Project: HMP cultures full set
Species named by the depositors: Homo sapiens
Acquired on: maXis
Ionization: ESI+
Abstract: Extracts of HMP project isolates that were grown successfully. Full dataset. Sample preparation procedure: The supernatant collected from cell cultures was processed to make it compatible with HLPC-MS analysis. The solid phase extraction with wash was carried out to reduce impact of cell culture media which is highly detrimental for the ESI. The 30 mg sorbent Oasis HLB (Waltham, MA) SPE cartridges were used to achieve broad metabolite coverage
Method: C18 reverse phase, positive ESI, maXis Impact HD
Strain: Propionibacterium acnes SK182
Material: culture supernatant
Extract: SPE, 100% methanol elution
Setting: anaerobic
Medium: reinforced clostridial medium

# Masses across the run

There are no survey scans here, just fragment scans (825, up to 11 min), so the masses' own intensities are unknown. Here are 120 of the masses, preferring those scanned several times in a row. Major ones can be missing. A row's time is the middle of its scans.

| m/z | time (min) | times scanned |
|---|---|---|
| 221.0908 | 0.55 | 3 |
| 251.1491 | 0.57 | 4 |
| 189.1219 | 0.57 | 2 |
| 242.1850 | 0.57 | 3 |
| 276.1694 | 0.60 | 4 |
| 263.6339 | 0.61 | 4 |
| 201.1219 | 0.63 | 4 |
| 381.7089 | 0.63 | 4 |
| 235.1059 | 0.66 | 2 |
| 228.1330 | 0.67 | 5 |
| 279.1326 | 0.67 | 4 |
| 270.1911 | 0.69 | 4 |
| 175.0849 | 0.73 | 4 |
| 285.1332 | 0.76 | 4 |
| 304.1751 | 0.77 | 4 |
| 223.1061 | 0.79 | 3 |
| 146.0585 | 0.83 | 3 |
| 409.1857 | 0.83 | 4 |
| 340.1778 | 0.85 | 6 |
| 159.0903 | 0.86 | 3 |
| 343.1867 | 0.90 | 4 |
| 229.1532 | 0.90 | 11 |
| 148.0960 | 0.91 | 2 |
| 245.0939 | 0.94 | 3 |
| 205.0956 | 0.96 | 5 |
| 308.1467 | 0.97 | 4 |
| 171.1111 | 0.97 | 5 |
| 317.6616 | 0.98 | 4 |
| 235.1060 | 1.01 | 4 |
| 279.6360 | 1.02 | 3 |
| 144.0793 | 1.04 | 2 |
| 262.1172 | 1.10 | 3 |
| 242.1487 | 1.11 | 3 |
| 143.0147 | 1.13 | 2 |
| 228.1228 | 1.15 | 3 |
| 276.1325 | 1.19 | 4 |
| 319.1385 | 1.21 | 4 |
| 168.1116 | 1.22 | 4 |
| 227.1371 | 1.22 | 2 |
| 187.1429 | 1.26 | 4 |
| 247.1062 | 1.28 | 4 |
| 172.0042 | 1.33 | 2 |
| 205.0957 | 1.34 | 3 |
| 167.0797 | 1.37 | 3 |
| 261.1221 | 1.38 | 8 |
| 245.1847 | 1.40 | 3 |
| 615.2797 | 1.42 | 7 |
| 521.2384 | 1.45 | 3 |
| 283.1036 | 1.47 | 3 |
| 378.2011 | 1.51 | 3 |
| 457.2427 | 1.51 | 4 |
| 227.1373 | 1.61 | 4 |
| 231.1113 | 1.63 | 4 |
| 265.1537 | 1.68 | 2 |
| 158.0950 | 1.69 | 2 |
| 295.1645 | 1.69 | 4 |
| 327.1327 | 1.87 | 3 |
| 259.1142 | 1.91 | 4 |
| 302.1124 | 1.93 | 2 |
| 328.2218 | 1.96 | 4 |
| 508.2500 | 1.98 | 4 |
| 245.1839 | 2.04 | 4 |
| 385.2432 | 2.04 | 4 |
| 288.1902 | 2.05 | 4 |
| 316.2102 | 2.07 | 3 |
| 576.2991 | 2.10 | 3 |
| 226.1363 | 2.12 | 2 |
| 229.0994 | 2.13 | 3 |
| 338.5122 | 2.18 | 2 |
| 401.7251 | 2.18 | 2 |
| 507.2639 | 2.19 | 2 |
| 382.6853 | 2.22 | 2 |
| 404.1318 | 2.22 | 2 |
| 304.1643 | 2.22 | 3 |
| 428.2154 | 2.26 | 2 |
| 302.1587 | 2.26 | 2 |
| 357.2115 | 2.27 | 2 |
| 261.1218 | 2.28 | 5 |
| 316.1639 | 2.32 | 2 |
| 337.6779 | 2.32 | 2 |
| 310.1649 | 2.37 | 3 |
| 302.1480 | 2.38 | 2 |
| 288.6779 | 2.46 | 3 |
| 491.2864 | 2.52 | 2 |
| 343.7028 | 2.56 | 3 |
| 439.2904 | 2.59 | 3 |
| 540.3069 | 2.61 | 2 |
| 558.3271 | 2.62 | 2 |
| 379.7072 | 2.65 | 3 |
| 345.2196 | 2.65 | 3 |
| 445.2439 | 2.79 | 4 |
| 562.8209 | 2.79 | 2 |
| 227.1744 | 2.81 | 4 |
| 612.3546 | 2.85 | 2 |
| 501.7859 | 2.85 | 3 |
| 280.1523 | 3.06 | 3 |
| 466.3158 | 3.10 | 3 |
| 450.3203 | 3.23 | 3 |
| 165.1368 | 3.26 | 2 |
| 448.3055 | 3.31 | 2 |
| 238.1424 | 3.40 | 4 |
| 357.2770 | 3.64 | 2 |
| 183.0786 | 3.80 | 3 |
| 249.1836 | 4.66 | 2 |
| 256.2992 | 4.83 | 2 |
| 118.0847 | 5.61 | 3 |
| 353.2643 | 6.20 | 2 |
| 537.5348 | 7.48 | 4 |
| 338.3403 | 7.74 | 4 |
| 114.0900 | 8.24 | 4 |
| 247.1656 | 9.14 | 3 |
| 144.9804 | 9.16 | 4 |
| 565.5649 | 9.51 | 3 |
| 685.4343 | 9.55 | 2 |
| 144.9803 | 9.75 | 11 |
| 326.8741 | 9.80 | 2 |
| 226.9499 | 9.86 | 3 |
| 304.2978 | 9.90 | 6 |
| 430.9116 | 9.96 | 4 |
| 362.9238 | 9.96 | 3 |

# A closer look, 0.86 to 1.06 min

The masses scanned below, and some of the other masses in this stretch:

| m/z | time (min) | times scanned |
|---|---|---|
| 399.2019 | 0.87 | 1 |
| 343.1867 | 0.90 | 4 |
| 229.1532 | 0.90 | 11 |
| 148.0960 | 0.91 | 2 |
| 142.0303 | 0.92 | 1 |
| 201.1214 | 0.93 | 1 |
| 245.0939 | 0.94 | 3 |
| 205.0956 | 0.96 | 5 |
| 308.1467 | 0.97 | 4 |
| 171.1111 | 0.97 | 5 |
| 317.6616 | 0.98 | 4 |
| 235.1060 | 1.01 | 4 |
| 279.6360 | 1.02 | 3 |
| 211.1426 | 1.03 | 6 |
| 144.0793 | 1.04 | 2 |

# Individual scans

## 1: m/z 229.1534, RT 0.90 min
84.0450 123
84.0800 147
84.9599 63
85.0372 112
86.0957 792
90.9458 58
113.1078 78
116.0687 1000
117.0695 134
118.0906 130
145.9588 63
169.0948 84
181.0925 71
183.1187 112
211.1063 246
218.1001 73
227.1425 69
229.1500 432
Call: Likely formula C11H20N2O3 ([M+H]+, ion C11H21N2O3+).

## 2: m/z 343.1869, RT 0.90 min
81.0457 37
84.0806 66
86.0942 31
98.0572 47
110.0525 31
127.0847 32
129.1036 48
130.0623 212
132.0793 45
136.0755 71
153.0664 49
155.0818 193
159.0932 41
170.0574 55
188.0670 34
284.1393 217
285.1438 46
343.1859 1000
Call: Tentatively NC(N)=NCCCC1NC(=O)C(Cc2c[nH]c3ccccc23)NC1=O or a related isomer (C17H22N6O2, [M+H]+). Confidence 0.56. Likely class: Indoles and derivatives. This scan alone may not settle the call.
Assigned peaks:
- 81.0457 C4H5N2+
- 84.0806 C5H10N+
- 132.0793 C9H10N+
- 136.0755 C8H10NO+
- 153.0664 C7H9N2O2+
- 155.0818 C7H11N2O2+
- 170.0574 C9H6N4+•
- 284.1393 C16H18N3O2+ loss of CH5N3
- 343.1859 precursor

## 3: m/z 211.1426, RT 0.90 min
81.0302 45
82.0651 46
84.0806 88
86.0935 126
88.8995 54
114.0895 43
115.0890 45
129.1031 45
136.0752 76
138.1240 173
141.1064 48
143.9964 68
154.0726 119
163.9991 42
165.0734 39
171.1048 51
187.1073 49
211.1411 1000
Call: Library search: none. Formula: undetermined. By mass alone: 84.0806 C5H10N+, 82.0651 C5H8N+. Possible markers: 84.0806 (lysine or pipecolate immonium).

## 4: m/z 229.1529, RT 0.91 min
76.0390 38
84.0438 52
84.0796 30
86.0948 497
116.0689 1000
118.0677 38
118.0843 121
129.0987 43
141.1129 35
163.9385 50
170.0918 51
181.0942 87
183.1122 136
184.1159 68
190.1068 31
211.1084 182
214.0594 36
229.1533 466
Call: The ion is C11H21N2O3+. This scan alone may not settle the call. Some main peaks are unassigned, so the spectrum may be mixed.

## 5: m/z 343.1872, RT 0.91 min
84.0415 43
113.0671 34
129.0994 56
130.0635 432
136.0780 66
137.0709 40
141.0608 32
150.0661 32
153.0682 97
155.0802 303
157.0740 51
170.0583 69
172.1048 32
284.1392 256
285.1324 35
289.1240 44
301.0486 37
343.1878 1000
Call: Tentatively NC(N)=NCCCC1NC(=O)C(Cc2c[nH]c3ccccc23)NC1=O or a related isomer (C17H22N6O2, [M+H]+). Confidence 0.51. Likely class: Indoles and derivatives. This scan alone may not settle the call.
Assigned peaks:
- 130.0635 C9H8N+
- 137.0709 C7H9N2O+
- 150.0661 C7H8N3O+
- 153.0682 C12H9+
- 155.0802 C7H11N2O2+
- 284.1392 C16H18N3O2+ loss of CH5N3
- 285.1324 C15H17N4O2+ loss of C2H6N2
- 343.1878 precursor

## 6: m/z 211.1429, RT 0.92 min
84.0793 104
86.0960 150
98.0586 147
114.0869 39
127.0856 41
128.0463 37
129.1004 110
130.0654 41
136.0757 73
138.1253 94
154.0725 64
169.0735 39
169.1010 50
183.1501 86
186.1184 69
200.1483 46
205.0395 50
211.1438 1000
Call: Tentatively Cyclo(proline-leucine), CC(C)CC1NC(=O)C2CCCN2C1=O or a related isomer (C11H18N2O2, [M+H]+).

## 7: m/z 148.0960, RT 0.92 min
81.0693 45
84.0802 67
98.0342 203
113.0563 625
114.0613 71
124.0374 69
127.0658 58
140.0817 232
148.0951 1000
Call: Ion formula probably C6H14NO3+. This scan alone may not settle the call.

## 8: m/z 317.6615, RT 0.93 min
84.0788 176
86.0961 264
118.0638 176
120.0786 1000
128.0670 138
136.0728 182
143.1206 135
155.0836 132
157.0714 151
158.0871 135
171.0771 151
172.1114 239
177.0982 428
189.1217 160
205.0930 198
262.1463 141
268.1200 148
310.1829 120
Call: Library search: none. Formula: undetermined. By mass alone: 86.0961 C5H12N+. Possible markers: 86.0961 (leucine or isoleucine immonium).

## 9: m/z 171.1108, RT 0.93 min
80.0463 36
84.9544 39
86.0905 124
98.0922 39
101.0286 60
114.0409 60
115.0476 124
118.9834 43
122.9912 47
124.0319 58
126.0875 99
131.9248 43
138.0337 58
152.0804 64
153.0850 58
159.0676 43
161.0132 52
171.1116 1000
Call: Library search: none. Formula: undetermined. Mass differences fit C4H8 to 115.0476, C3H9NO2 to 80.0463.

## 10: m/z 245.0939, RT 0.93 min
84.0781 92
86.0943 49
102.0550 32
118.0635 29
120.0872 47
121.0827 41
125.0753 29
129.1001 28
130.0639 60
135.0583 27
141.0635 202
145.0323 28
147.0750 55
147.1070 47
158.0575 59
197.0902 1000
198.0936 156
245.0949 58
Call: Tentatively CSCCC1NC(=O)C2CC(O)CN2C1=O or a related isomer (C10H16N2O3S, [M+H]+). Confidence 0.57.
Assigned peaks:
- 130.0639 C9H8N+
- 147.0750 C5H11N2O3+ loss of C5H6S
- 197.0902 C9H13N2O3+ loss of CH4S
- 245.0949 precursor

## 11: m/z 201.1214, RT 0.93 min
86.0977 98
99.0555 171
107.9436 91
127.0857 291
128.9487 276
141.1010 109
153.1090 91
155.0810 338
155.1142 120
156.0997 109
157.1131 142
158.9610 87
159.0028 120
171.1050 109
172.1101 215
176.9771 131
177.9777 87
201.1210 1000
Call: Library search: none. Formula: undetermined. Mass differences fit CH3NO to 156.0997, C2H4O2 to 141.1010.

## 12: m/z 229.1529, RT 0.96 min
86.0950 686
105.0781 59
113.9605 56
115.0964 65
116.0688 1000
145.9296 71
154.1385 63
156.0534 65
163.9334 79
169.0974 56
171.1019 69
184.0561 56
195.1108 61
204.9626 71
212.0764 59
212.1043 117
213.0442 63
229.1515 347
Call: The ion is C11H21N2O3+. This scan alone may not settle the call. Some main peaks are unassigned, so the spectrum may be mixed.

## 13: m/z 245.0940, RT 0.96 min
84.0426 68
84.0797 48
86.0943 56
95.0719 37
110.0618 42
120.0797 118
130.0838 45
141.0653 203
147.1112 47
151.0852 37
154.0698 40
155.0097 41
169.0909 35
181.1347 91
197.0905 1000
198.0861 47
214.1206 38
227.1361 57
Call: Tentatively CSCCC1NC(=O)C2CC(O)CN2C1=O or a related isomer (C10H16N2O3S, [M+H]+). Confidence 0.55.
Assigned peaks:
- 84.0797 C5H10N+
- 120.0797 C8H10N+
- 141.0653 C6H9N2O2+
- 147.1112 C6H15N2O2+ loss of C4H2OS
- 197.0905 C9H13N2O3+ loss of CH4S

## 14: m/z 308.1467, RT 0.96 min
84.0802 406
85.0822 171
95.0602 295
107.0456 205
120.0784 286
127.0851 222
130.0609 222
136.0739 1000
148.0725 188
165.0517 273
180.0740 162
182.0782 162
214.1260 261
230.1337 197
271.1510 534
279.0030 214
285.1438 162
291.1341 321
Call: Ion formula probably C16H22NO5+. This scan alone may not settle the call. Some main peaks are unassigned, so the spectrum may be mixed.

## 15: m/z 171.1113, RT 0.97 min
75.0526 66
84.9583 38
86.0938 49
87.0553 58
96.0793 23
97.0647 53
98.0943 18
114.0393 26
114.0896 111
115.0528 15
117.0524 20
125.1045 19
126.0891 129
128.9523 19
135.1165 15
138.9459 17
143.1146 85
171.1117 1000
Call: The ion is C8H15N2O2+. This scan alone may not settle the call.

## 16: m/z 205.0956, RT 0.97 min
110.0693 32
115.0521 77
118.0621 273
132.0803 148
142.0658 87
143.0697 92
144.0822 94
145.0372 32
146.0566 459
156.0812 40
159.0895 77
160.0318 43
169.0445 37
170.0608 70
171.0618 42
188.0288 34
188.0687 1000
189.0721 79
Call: Likely Tryptophan, NC(Cc1c[nH]c2ccccc12)C(=O)O (C11H12N2O2, [M+H]+). This scan alone may not settle the call. Confidence 0.87.
Assigned peaks:
- 132.0803 C9H10N+ (*Cc1c[nH]c2ccccc12)
- 142.0658 C10H8N+ loss of CH5NO2
- 170.0608 C11H8NO+ loss of H2O + NH3
- 188.0687 C11H10NO2+ loss of NH3
Chance of each structure for C11H12N2O2 [M+H]+:
- Tryptophan, NC(Cc1c[nH]c2ccccc12)C(=O)O 87%
- other 13%

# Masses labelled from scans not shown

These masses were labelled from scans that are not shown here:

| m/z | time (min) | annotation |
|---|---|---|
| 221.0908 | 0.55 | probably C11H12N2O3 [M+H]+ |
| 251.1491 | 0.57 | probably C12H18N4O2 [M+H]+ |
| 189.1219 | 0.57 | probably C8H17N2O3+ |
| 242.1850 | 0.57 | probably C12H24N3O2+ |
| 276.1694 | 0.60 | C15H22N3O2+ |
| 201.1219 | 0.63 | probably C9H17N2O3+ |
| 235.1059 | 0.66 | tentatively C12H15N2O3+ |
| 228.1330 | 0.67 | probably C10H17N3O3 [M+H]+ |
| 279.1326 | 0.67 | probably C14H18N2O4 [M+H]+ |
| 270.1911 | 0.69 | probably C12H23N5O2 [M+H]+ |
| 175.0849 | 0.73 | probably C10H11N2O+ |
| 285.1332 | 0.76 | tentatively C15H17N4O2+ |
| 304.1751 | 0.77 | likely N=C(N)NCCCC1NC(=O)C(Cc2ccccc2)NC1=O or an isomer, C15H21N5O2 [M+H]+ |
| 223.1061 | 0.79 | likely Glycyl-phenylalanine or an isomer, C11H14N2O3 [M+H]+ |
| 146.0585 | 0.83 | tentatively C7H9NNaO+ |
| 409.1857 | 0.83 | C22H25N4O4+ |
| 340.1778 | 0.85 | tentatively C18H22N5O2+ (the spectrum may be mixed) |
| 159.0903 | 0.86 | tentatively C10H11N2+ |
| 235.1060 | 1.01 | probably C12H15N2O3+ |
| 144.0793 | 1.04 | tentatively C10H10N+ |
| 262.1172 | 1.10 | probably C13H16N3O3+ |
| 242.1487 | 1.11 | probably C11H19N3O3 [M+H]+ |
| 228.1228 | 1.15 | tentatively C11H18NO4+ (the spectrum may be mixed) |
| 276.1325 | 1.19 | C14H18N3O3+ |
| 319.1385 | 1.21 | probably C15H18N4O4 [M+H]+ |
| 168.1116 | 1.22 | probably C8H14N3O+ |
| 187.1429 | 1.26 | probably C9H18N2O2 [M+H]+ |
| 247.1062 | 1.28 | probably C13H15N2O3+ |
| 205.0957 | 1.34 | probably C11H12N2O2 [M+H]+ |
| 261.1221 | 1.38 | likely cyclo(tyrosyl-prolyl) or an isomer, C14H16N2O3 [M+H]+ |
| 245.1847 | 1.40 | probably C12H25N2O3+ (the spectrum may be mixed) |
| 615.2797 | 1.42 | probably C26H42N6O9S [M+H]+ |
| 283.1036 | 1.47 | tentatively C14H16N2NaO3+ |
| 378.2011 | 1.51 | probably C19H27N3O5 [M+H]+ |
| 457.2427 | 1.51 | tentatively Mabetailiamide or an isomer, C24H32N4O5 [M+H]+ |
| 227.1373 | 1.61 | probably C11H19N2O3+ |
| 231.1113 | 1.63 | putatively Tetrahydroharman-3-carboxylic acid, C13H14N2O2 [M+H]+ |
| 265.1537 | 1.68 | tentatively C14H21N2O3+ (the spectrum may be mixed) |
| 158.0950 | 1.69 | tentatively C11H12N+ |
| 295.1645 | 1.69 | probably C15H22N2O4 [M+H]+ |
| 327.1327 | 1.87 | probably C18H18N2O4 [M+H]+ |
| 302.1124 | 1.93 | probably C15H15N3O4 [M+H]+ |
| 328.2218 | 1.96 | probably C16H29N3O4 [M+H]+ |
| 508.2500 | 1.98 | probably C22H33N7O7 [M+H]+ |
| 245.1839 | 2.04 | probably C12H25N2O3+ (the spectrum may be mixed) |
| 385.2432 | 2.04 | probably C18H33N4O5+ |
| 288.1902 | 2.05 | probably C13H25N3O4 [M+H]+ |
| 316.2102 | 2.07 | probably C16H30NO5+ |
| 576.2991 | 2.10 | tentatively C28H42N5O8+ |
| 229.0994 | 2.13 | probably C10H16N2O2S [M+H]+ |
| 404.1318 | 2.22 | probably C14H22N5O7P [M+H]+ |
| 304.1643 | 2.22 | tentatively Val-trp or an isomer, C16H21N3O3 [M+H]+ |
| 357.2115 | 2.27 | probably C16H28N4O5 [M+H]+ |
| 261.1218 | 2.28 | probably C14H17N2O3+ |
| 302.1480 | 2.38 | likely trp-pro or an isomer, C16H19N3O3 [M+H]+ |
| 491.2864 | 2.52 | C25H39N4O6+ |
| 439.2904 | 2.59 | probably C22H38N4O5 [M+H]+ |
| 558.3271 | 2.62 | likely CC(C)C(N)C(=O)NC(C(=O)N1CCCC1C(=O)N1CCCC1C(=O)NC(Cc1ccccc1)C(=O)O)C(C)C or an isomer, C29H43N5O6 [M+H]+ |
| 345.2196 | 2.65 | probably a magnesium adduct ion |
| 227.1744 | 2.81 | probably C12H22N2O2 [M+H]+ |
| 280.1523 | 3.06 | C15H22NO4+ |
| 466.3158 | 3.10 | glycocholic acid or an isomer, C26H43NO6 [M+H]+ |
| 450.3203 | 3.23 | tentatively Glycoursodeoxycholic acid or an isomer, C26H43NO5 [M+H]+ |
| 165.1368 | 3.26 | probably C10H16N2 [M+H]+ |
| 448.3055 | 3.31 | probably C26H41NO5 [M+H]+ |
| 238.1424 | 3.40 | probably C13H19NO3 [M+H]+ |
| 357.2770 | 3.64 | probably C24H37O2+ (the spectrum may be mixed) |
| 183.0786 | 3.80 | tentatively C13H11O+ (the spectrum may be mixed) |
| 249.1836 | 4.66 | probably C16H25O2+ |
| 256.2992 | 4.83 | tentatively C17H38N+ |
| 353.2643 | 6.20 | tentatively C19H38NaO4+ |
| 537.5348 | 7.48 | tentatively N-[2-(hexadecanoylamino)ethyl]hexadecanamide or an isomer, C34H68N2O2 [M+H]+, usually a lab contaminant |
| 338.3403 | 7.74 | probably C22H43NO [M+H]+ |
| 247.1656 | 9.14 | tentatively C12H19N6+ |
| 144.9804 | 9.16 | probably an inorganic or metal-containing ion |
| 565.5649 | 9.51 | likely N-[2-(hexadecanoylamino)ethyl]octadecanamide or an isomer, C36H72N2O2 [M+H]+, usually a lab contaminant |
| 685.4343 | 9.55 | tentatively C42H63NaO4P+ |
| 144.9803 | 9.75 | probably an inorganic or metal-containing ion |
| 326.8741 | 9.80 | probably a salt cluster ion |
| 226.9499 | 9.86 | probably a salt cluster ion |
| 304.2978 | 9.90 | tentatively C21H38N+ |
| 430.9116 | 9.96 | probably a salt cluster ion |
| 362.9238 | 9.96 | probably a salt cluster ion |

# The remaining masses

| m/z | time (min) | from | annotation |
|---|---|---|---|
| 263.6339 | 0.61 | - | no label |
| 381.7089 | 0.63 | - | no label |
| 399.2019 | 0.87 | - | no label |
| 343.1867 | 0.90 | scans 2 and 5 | tentatively NC(N)=NCCCC1NC(=O)C(Cc2c[nH]c3ccccc23)NC1=O or an isomer, C17H22N6O2 [M+H]+ |
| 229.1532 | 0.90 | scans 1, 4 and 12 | probably C11H20N2O3 [M+H]+ |
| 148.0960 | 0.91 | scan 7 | tentatively C6H14NO3+ |
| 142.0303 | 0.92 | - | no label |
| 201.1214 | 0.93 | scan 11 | no label |
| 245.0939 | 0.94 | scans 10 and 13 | tentatively CSCCC1NC(=O)C2CC(O)CN2C1=O or an isomer, C10H16N2O3S [M+H]+ |
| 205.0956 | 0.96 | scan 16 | likely Tryptophan, C11H12N2O2 [M+H]+ |
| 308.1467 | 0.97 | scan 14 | tentatively C16H22NO5+ (the spectrum may be mixed) |
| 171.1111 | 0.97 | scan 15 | probably C8H15N2O2+ |
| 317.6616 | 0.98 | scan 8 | no label |
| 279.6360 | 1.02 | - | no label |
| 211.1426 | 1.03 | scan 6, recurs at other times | tentatively Cyclo(proline-leucine) or an isomer, C11H18N2O2 [M+H]+ (perhaps background, or a peak's tail) |
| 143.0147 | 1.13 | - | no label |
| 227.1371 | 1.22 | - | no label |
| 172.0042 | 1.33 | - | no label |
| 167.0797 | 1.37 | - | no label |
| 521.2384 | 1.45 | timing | probably [2M+H]+ of the molecule that gives 261.1221 (likely cyclo(tyrosyl-prolyl) or an isomer) |
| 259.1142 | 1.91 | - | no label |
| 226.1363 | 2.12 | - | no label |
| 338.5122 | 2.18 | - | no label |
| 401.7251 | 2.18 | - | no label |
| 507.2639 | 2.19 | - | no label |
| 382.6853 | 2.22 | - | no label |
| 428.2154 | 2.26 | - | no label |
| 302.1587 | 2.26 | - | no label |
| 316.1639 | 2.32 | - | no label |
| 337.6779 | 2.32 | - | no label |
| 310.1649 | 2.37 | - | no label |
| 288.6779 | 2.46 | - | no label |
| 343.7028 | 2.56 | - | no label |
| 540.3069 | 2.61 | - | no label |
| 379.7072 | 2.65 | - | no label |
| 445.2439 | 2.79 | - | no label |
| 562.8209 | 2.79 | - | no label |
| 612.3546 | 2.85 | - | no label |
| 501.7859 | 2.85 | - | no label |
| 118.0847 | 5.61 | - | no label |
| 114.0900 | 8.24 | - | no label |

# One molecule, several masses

- At 1.38 min, 2 masses probably come from one molecule, likely cyclo(tyrosyl-prolyl) or an isomer (C14H16N2O3): 261.1221 [M+H]+ and 521.2384 [2M+H]+.